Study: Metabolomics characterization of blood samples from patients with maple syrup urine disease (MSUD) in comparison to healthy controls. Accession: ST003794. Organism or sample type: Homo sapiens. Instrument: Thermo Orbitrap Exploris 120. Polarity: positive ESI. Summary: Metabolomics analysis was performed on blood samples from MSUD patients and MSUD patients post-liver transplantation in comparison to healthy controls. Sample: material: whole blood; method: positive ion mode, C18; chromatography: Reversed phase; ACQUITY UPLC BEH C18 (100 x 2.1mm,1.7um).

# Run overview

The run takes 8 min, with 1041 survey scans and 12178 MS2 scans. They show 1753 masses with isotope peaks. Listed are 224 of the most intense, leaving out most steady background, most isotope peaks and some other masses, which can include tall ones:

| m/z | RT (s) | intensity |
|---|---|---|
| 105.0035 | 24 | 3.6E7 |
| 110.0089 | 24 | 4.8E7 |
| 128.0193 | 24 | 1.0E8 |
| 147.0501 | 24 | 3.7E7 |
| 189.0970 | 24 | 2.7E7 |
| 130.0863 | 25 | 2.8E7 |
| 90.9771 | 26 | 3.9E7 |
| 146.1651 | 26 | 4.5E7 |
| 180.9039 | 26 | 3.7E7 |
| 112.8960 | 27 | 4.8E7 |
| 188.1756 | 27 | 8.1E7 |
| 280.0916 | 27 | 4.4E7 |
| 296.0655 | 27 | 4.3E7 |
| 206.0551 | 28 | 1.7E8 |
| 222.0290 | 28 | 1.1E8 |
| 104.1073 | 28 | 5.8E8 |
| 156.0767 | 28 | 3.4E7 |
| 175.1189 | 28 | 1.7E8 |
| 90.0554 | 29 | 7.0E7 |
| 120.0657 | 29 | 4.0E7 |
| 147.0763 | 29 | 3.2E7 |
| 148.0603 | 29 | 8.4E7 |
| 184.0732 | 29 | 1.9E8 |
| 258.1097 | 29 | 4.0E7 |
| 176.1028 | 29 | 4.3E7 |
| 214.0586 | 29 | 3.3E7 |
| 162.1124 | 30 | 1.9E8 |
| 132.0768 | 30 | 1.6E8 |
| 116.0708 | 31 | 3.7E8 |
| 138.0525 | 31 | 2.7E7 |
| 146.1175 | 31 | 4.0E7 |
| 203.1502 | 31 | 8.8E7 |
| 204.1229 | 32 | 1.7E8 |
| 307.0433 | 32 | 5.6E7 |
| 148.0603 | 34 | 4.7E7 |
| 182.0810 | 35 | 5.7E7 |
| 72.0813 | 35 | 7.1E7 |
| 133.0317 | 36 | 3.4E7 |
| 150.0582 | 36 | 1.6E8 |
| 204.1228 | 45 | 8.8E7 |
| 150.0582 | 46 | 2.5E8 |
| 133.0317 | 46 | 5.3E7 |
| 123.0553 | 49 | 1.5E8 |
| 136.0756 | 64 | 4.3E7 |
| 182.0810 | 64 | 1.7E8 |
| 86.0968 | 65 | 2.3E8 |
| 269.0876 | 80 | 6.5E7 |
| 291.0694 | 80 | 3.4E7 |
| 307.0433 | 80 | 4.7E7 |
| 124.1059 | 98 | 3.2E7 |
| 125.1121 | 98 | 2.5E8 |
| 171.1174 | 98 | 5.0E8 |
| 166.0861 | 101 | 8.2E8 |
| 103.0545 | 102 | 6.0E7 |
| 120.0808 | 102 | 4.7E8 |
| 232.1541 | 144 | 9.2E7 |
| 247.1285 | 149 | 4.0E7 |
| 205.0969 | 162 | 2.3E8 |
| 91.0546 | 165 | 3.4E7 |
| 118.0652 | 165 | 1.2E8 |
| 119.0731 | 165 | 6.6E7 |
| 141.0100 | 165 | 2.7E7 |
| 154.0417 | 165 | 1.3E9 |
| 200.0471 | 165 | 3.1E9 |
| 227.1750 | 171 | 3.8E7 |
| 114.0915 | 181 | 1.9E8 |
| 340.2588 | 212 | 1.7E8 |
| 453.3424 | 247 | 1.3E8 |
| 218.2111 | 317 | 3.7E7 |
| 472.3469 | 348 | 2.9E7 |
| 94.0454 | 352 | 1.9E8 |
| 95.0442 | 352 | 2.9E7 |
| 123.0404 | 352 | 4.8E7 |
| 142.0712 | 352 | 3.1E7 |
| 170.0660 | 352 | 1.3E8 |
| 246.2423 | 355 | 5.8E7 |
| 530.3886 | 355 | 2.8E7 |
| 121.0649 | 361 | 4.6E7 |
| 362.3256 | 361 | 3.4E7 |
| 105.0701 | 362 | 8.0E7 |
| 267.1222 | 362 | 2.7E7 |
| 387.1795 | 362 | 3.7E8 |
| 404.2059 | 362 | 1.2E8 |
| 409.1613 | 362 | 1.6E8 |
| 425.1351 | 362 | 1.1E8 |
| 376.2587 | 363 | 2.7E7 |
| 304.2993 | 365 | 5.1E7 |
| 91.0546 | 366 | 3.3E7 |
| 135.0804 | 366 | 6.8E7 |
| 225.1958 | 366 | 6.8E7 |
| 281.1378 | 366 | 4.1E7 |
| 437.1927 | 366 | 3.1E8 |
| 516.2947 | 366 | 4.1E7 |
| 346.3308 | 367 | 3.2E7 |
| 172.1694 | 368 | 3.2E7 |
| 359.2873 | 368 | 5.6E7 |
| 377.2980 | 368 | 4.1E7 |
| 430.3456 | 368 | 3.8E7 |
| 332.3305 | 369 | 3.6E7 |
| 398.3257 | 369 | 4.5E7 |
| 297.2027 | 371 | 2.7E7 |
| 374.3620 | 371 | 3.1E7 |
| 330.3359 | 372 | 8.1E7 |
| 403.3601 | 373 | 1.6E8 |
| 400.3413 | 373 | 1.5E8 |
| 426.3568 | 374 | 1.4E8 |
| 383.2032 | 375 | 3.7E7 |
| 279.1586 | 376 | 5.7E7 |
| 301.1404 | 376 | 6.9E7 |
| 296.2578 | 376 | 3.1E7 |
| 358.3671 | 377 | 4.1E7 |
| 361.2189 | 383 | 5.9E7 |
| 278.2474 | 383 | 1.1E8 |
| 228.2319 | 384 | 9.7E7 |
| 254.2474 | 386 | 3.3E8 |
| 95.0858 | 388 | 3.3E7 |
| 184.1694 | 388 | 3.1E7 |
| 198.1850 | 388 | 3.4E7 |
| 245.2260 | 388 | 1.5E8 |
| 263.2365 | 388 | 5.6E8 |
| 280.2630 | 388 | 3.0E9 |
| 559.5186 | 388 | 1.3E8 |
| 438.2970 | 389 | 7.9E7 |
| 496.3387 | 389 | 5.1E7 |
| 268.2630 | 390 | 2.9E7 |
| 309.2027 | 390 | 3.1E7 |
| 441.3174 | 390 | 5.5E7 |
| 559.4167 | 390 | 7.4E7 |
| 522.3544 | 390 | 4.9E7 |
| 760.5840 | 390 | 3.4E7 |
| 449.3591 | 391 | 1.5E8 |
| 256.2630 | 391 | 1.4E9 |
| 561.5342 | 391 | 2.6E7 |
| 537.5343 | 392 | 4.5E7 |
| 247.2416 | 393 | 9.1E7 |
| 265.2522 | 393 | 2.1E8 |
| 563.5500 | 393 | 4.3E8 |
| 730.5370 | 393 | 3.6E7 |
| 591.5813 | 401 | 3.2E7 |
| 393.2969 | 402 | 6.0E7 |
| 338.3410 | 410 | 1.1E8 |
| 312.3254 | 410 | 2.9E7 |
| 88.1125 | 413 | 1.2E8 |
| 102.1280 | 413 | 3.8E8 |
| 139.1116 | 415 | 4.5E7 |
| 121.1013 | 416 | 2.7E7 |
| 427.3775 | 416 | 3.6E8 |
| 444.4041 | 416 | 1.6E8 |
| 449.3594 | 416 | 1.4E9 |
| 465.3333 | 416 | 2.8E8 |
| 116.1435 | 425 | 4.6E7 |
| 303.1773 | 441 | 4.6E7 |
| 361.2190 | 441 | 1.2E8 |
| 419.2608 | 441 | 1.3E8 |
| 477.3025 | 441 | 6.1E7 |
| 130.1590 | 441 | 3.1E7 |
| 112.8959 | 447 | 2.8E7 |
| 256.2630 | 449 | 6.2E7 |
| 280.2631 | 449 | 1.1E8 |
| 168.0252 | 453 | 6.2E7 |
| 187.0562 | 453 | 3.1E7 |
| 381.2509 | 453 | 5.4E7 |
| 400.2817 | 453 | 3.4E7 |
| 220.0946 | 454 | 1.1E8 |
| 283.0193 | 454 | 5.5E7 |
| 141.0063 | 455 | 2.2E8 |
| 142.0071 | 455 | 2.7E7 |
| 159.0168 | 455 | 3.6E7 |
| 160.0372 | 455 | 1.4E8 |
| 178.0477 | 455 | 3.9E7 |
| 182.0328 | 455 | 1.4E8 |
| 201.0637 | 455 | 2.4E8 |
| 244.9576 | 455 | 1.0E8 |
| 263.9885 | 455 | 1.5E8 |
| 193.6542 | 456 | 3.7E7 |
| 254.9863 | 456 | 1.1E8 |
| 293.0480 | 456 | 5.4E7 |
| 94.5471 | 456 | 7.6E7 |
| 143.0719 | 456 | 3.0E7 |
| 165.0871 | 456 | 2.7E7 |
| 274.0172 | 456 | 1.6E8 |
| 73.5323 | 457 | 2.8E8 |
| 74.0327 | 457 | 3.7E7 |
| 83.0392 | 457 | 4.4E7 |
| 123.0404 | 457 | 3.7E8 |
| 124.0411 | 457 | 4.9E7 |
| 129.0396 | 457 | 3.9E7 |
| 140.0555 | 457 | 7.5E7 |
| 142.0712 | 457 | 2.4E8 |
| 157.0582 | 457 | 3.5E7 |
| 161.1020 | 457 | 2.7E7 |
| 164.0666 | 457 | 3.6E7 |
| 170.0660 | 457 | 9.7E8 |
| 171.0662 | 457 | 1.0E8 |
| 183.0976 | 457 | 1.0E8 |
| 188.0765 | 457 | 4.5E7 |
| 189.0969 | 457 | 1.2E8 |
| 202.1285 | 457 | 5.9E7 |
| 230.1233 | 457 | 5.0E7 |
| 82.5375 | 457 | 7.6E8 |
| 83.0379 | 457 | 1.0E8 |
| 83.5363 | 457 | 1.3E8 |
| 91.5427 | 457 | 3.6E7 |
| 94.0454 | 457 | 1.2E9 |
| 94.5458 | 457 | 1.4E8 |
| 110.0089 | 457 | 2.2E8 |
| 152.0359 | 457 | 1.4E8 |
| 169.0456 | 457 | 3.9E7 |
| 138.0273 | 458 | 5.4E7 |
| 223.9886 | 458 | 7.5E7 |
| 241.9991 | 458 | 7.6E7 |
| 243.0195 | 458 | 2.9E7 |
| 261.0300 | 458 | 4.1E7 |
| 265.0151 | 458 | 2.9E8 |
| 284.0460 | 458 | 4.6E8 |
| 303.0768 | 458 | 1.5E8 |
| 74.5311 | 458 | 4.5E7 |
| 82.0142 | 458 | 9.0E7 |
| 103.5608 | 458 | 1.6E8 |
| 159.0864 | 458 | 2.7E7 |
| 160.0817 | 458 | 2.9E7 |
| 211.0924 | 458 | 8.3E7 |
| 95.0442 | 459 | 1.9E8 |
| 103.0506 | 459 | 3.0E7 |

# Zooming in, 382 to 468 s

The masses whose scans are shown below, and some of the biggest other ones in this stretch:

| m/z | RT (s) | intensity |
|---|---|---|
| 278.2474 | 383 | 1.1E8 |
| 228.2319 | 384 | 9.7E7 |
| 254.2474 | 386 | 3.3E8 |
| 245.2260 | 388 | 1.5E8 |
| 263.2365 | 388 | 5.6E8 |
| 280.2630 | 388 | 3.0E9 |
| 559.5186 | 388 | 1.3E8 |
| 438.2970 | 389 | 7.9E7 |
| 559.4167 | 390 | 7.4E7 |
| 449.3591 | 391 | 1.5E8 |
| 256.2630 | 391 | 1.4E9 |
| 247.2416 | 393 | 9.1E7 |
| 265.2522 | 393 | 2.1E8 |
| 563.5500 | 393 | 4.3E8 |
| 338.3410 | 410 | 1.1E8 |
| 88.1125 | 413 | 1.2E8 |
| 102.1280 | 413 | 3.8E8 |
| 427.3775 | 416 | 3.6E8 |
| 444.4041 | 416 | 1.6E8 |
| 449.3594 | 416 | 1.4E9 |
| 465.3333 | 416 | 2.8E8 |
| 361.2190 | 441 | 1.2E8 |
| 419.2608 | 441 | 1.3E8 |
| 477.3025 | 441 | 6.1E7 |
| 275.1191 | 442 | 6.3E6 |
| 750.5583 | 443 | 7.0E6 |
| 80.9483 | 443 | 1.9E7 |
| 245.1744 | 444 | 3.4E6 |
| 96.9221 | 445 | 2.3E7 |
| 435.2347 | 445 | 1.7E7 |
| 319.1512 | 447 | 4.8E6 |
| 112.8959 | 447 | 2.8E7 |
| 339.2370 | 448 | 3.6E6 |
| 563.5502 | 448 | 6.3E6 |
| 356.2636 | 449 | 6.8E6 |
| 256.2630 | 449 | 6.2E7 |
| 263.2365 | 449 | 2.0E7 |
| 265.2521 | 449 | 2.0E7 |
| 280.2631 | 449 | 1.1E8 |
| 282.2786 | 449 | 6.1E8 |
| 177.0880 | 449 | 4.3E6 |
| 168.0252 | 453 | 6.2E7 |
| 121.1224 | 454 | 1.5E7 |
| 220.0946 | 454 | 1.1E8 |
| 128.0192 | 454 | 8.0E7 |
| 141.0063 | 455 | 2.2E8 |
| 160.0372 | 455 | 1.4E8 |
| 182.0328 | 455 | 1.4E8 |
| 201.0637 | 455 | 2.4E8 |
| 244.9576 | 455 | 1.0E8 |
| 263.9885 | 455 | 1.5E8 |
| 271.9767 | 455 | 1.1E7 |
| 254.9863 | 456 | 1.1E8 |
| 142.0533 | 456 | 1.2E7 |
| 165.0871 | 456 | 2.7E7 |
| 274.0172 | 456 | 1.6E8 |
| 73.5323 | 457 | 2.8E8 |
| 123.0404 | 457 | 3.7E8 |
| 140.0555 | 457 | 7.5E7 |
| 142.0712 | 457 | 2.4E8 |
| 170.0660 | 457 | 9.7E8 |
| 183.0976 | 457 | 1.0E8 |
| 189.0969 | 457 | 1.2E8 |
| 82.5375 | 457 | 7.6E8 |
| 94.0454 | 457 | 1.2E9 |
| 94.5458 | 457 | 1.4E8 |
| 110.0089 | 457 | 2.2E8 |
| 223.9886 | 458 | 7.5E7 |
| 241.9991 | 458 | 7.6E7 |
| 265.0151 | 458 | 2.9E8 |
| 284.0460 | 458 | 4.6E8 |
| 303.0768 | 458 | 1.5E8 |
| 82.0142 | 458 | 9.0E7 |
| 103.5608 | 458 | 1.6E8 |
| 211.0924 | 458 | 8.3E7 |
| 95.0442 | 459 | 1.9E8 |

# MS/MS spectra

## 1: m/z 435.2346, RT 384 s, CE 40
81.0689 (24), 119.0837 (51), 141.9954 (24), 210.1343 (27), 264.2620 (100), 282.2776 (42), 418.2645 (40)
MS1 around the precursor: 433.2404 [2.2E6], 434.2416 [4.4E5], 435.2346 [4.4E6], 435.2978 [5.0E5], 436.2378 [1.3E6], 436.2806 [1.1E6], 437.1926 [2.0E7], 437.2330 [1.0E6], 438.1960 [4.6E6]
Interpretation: Ion formula C19H40KO8+; adduct and structure open. This ion alone may not settle the call.

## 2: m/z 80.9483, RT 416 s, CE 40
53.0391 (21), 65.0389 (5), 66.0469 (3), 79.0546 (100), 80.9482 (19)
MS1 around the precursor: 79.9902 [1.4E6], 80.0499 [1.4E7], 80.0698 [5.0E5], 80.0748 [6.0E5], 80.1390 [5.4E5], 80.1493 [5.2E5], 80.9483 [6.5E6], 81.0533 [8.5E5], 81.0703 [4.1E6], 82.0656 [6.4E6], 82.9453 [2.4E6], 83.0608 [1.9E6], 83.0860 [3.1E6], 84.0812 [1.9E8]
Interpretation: Formula: undetermined. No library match.

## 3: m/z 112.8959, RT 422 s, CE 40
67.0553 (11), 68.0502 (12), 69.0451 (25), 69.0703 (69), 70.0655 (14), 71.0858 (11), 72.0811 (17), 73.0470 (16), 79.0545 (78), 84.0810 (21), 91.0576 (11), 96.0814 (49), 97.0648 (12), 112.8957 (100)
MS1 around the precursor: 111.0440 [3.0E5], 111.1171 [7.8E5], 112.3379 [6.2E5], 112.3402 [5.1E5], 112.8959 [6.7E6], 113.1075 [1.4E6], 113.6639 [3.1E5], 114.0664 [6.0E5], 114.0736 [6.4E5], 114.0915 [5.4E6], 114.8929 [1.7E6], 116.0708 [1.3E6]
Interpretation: Formula: undetermined. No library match.

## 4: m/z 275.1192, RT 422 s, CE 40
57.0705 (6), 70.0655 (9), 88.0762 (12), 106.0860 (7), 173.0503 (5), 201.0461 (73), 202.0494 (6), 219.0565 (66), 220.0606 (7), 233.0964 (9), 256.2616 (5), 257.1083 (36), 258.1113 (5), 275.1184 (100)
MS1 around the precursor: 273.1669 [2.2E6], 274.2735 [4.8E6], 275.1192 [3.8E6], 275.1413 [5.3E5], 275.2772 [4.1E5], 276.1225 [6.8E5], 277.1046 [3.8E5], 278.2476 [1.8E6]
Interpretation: Neutral losses: H2O to 257.1083, C4H8 to 219.0565. Fragments with one fitting formula: 106.0860 C4H12NO2+, 88.0762 C4H10NO+, 70.0655 C4H8N+, 57.0705 C4H9+. Formula: undetermined. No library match.

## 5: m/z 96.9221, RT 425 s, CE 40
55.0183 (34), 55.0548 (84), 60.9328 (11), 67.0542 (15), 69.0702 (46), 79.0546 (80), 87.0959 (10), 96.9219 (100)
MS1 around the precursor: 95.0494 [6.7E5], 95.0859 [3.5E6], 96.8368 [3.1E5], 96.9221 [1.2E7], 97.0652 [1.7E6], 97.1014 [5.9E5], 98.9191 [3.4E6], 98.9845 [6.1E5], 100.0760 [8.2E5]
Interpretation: Formula: undetermined. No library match.

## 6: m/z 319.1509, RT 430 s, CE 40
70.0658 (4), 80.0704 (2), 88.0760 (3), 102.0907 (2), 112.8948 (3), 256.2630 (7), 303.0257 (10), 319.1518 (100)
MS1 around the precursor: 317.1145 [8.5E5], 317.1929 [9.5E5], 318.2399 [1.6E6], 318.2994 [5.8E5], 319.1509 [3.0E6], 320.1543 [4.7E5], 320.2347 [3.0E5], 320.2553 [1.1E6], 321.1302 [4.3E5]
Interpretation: Fragments with one fitting formula: 88.0760 C4H10NO+, 70.0658 C4H8N+. Possible markers: 70.0658 (proline immonium). Formula: undetermined. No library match.

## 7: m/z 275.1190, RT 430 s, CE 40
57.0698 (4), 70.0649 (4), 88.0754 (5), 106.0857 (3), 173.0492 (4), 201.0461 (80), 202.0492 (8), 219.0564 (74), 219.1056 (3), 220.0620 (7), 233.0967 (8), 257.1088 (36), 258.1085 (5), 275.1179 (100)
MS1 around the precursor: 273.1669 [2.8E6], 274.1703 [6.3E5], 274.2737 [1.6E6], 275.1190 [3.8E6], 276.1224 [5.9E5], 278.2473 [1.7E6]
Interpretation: Neutral losses: H2O to 257.1088, C4H8 to 219.0564. Ranked ion formulas (unconfirmed): C16H20O2P+ 0.73; C17H20ClO+ 0.22. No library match.

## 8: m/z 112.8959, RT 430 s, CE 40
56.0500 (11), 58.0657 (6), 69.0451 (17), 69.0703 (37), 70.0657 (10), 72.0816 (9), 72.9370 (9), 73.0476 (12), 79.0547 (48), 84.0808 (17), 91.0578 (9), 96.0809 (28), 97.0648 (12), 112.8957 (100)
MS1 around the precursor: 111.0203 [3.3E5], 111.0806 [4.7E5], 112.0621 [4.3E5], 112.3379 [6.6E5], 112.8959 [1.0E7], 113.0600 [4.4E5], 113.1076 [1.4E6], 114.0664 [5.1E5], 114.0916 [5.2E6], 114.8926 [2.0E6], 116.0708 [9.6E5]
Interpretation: Formula: undetermined. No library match.

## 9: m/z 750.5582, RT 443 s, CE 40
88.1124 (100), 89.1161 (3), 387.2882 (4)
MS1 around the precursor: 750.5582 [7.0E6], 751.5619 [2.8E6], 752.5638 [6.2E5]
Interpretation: Fragments with one fitting formula: 88.1124 C5H14N+. Ranked ion formulas (unconfirmed): C47H77NO4P+ 0.10. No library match.

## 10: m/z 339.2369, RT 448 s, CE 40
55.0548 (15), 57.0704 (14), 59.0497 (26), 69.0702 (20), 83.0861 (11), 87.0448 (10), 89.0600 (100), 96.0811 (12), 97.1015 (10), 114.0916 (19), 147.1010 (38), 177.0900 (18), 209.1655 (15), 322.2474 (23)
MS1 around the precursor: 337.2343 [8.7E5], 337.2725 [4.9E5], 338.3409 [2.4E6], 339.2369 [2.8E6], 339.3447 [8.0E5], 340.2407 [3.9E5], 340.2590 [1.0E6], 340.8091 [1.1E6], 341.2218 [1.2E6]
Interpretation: Likely formula C16H34O7 ([M+H]+, ion C16H35O7+).
Ranked candidates for C16H34O7 [M+H]+: CC(O)COC(C)COC(C)COC(C)COCCOCCO, p=0.09 | CC(CO)OCC(C)OCC(C)OCC(C)OCCOCCO (in silico), p=0.03 | something else, p=0.88

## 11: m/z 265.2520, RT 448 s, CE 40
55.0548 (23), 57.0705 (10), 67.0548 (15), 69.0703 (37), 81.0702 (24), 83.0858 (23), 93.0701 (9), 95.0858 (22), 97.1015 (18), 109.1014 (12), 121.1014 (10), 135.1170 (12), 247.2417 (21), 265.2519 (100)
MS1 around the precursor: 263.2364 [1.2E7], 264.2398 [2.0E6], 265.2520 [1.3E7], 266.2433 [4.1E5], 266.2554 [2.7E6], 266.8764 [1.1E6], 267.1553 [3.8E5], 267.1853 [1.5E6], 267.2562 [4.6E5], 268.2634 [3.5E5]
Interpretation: Fragments: 247.2417 C18H31+, 95.0858 C7H11+, 83.0858 C6H11+, 81.0702 C6H9+, 69.0703 C5H9+, 55.0548 C4H7+. Ion formula C18H33O+; adduct and structure open. Likely class: Fatty Acyls.

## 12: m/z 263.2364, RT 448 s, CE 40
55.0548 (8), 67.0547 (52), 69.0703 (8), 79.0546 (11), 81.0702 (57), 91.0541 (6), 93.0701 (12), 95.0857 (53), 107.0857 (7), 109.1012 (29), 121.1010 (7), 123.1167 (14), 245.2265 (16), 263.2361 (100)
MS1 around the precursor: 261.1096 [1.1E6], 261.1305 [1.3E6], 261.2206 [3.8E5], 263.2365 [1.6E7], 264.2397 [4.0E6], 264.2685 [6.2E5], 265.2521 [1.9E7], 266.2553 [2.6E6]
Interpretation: Ion formula C18H31O+; adduct and structure open.

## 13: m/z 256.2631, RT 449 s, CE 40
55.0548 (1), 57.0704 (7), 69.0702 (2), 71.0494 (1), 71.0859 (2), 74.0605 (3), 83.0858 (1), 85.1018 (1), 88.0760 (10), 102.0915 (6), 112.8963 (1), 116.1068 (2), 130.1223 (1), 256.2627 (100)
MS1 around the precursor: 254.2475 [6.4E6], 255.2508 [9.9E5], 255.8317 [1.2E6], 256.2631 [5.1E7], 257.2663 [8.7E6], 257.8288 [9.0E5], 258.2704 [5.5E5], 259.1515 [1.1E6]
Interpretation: Peaks explained: 102.0915 C5H12NO+, 88.0760 C4H10NO+, 74.0605 C3H8NO+, 57.0704 C4H9+. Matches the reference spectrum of Palmitamide. Formula C16H33NO, ion [M+H]+, structure CCCCCCCCCCCCCCCC(N)=O. The spectrum does not place double bonds or branches. Compound class: Lipids and lipid-like molecules / Fatty Acyls.

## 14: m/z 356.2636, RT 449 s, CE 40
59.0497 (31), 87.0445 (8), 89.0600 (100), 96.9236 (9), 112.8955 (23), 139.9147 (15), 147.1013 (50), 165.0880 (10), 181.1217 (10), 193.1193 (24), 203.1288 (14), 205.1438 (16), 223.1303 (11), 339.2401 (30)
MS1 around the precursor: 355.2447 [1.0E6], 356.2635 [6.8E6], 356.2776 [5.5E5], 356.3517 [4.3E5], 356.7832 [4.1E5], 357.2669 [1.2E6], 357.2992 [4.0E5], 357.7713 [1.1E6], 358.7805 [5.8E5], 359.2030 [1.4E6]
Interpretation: Likely formula C16H34O7 ([M+NH4]+, ion C16H38NO7+). Likely class: Organooxygen compounds.
Ranked candidates for C16H34O7 [M+NH4]+: CC(O)COC(C)COC(C)COC(C)COCCOCCO, p=0.14 | OCCCOCCCOCCCOCCCOCCOCCO (in silico), p=0.04 | something else, p=0.82

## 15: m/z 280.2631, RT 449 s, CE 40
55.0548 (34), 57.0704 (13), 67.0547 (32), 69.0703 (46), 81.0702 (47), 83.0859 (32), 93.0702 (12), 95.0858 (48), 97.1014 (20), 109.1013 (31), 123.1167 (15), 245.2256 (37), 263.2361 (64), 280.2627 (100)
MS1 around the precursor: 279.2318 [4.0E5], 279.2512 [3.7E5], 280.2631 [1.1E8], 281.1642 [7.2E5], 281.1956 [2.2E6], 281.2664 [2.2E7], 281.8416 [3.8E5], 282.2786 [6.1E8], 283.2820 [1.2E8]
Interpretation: Neutral losses: NH3 to 263.2361, H2O + NH3 to 245.2256. Tentatively the lipid FA 18:2 amide (C18H33NO, [M+H]+).

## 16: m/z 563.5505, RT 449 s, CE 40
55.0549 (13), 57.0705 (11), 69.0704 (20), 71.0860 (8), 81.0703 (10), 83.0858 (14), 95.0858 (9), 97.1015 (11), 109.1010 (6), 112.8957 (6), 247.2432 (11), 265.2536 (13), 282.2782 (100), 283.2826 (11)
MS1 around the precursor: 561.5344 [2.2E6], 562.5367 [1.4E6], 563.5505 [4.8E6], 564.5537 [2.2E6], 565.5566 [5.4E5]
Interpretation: Ion formula C36H71N2O2+; adduct and structure open.

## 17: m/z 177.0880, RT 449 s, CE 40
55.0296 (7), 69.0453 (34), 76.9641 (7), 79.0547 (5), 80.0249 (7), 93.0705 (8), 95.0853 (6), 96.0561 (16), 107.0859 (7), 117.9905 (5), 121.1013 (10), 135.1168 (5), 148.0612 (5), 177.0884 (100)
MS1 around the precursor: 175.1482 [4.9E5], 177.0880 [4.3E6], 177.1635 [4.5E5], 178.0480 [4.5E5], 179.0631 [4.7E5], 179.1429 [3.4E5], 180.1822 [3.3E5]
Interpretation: Likely formula C7H8N6 ([M+H]+, ion C7H9N6+).

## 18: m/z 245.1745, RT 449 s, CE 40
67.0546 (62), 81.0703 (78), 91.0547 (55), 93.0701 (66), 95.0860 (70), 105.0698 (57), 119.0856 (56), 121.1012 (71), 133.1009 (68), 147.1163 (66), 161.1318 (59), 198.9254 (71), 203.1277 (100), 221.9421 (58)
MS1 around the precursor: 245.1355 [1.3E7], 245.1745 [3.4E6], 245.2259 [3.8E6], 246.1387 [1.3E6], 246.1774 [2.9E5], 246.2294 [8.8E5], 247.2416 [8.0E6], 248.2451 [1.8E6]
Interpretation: Neutral losses: C3H6 to 203.1277. Likely formula C13H24O4 ([M+H]+, ion C13H25O4+). The spectrum may be mixed.

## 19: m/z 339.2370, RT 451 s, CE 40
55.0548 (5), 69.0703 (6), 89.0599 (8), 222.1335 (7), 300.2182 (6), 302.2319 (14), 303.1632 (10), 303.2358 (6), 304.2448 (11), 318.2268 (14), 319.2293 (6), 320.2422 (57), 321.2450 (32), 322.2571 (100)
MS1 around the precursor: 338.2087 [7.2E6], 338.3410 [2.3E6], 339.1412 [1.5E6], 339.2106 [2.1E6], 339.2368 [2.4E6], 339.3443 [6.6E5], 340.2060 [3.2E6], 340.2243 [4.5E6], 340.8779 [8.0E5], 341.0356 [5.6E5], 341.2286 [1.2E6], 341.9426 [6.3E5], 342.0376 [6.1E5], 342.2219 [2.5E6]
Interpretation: Ion formula C16H35O7+; adduct and structure open. This scan alone may not settle the call. Much of the strong signal is not assigned to this ion. The spectrum may be mixed.

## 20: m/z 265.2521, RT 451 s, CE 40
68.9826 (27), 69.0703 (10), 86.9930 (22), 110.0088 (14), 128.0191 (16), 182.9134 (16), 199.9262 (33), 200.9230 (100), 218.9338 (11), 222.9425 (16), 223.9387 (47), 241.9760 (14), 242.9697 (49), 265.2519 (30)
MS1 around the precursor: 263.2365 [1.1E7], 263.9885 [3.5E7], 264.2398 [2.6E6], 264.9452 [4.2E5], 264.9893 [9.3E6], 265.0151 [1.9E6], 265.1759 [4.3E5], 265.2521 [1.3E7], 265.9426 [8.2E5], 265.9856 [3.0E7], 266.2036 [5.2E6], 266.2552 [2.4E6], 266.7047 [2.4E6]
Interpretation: Ion formula C18H33O+; adduct and structure open. This ion alone may not settle the call. Much of the strong signal is not assigned to this ion. The spectrum may be mixed.

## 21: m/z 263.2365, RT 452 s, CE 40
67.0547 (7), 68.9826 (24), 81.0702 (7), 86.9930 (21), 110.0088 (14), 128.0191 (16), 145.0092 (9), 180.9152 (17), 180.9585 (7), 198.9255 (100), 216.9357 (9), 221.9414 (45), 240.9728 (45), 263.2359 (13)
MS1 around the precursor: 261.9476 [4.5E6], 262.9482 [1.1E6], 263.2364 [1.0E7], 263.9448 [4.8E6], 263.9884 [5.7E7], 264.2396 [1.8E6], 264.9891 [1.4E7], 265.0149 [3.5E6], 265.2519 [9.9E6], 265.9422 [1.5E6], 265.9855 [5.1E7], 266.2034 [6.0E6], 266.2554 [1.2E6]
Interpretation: Appears at about the same time as scan 15, and the two masses fit one molecule, C18H33NO, as [M+H]+ there and [M+H-NH3]+ here. The ion is then C18H31O+.

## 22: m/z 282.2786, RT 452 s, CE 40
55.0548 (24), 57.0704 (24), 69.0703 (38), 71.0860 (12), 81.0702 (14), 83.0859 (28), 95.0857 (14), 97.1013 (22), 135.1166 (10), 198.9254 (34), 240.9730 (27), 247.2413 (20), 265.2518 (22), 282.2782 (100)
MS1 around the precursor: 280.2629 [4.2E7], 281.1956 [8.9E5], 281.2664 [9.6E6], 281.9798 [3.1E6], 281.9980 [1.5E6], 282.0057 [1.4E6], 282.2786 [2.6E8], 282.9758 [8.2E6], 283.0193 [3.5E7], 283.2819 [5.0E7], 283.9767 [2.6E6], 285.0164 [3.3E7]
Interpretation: Ion formula C18H36NO+; adduct and structure open.

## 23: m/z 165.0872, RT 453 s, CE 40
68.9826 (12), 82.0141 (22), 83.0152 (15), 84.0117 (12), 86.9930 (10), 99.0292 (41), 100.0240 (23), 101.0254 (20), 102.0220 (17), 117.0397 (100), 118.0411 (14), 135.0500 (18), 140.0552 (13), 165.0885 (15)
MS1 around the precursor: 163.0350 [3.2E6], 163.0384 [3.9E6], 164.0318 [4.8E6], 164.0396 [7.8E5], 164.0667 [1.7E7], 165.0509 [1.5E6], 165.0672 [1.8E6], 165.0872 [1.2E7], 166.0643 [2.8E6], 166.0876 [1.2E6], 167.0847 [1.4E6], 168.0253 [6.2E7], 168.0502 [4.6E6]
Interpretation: Reads as magnesium adduct ion (MgC7H13N2O+).

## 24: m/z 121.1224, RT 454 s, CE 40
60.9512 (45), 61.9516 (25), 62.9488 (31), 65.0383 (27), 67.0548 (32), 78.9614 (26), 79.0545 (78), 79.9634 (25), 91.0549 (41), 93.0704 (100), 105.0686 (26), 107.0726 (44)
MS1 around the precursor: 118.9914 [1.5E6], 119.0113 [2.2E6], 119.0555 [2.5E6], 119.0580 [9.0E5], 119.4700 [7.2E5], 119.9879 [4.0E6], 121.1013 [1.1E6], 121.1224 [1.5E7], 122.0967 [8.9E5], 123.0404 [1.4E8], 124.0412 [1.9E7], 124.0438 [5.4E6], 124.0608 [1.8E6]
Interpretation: Formula: undetermined. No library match.

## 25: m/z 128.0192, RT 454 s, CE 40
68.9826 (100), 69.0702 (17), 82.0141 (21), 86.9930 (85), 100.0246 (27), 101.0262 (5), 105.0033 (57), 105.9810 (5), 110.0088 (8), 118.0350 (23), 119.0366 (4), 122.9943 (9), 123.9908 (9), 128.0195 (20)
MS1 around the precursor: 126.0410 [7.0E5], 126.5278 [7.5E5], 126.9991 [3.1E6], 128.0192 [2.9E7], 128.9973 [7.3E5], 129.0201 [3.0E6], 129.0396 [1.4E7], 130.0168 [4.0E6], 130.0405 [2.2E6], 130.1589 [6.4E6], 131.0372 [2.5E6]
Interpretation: Reads as magnesium adduct ion (MgC3H6NO3+).

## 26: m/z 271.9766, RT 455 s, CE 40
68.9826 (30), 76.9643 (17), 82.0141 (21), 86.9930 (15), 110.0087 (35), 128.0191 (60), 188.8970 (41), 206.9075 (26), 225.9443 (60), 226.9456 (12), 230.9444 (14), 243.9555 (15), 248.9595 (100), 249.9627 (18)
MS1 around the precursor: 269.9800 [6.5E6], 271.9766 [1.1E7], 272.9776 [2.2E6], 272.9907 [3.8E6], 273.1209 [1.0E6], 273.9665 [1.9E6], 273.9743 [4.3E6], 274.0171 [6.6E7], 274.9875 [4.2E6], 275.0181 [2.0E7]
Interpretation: Likely inorganic or metal-containing ion.

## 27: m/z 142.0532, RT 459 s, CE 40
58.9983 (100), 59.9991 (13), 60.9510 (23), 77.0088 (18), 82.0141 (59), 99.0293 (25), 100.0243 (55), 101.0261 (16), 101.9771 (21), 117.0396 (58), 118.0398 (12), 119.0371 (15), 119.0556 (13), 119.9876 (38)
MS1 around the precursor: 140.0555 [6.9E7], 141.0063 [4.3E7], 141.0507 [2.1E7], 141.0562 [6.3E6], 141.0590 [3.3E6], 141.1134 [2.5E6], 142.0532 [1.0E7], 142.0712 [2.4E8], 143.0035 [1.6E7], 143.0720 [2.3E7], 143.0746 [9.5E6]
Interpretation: Formula: undetermined. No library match. The spectrum may be mixed.

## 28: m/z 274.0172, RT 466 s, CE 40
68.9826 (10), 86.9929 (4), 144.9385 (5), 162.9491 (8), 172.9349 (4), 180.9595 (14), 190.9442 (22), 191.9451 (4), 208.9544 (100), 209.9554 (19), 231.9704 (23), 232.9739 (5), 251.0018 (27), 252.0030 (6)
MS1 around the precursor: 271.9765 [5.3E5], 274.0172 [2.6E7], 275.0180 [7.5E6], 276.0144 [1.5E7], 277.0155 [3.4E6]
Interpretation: Likely inorganic or metal-containing ion.

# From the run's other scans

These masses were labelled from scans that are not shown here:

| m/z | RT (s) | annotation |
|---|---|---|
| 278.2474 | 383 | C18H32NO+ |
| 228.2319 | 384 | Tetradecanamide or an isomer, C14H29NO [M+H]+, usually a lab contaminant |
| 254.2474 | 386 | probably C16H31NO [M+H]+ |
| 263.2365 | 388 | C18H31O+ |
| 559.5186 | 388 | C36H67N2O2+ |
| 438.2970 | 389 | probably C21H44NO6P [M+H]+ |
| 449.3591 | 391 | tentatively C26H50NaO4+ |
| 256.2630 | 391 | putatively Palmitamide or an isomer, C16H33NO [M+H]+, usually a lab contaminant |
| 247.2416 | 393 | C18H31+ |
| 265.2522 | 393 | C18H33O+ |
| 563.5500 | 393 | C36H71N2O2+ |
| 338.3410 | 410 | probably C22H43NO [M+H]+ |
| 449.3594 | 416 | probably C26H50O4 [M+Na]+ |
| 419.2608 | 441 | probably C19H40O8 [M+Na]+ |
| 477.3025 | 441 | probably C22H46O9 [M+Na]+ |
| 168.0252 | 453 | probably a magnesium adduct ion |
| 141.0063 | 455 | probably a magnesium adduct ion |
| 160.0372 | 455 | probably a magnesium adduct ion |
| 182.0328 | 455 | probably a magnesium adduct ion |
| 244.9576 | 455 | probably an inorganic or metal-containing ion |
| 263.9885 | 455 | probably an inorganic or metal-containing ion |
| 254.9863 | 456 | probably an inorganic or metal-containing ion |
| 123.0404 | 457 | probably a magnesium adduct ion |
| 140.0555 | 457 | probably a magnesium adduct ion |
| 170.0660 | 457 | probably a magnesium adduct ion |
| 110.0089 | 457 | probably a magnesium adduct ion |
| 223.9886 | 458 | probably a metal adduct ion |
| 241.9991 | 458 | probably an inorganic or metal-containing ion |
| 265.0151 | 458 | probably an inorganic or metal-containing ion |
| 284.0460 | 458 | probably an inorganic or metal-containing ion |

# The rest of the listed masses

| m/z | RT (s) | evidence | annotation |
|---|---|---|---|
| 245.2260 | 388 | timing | probably [M+H-H2O]+ of the molecule that gives 263.2365 (C18H30O) |
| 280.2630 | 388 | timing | probably [M+NH4]+ of the molecule that gives 263.2365 (C18H30O) |
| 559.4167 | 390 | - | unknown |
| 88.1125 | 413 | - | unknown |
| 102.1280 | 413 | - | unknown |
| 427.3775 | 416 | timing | probably [M+H]+ of the molecule that gives 449.3594 (C26H50O4) |
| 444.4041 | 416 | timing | probably [M+NH4]+ of the molecule that gives 449.3594 (C26H50O4) |
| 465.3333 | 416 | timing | probably [M+K]+ of the molecule that gives 449.3594 (C26H50O4) |
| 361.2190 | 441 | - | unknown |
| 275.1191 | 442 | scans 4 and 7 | unknown |
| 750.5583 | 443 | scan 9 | unknown |
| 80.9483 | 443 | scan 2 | unknown |
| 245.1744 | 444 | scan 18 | probably C13H24O4 [M+H]+ (the spectrum may be mixed) |
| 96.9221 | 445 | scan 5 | unknown |
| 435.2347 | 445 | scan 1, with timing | probably [M+K]+ of the molecule that gives 419.2608 (C19H40O8) |
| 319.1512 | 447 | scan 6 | unknown |
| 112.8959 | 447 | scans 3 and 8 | unknown |
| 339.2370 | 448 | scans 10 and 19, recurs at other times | probably C16H34O7 [M+H]+ (perhaps background, or a peak's tail) |
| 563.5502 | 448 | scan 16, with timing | probably [2M+H]+ of the molecule that gives 282.2786 (C18H35NO) |
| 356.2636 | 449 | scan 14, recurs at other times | probably C16H34O7 [M+NH4]+ (perhaps background, or a peak's tail) |
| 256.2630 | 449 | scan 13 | putatively Palmitamide or an isomer, C16H33NO [M+H]+, usually a lab contaminant |
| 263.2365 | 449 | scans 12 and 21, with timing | probably [M+H-NH3]+ of the molecule that gives 280.2631 (tentatively FA 18:2 amide) |
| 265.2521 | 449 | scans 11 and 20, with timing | probably [M+H-NH3]+ of the molecule that gives 282.2786 (C18H35NO) |
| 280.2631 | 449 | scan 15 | tentatively FA 18:2 amide, C18H33NO [M+H]+ |
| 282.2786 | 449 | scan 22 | C18H36NO+, which with 563.5502 and 265.2521 fits [M+H]+ of C18H35NO |
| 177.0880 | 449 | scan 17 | probably C7H8N6 [M+H]+ |
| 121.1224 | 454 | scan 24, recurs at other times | unknown (perhaps background, or a peak's tail) |
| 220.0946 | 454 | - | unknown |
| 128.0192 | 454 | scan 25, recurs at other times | probably a magnesium adduct ion (perhaps background, or a peak's tail) |
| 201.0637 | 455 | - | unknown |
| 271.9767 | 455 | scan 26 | probably an inorganic or metal-containing ion |
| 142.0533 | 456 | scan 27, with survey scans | probably an isotope peak of 140.0555 |
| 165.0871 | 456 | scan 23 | probably a magnesium adduct ion |
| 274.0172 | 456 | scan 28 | probably an inorganic or metal-containing ion |
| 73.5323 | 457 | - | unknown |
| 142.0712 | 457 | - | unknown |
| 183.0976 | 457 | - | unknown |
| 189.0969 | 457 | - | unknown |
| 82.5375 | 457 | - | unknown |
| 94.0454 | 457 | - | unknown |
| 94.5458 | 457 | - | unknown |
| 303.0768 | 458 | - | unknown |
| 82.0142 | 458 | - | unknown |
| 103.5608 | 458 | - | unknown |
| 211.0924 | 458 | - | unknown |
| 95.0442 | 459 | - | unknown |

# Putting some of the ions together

- At 388 s, 3 masses probably come from one molecule, C18H30O: 263.2365 [M+H]+, 280.2630 [M+NH4]+ and 245.2260 [M+H-H2O]+.
- At 416 s, 4 masses probably come from one molecule, C26H50O4: 449.3594 [M+Na]+, 427.3775 [M+H]+, 444.4041 [M+NH4]+ and 465.3333 [M+K]+.
- At 441 s, 2 masses probably come from one molecule, C19H40O8: 419.2608 [M+Na]+ and 435.2347 [M+K]+.
- At 449 s, 2 masses probably come from one molecule, tentatively FA 18:2 amide (C18H33NO): 280.2631 [M+H]+ and 263.2365 [M+H-NH3]+.
- At 449 s, 3 masses probably come from one molecule, C18H35NO: 282.2786 [M+H]+, 563.5502 [2M+H]+ and 265.2521 [M+H-NH3]+.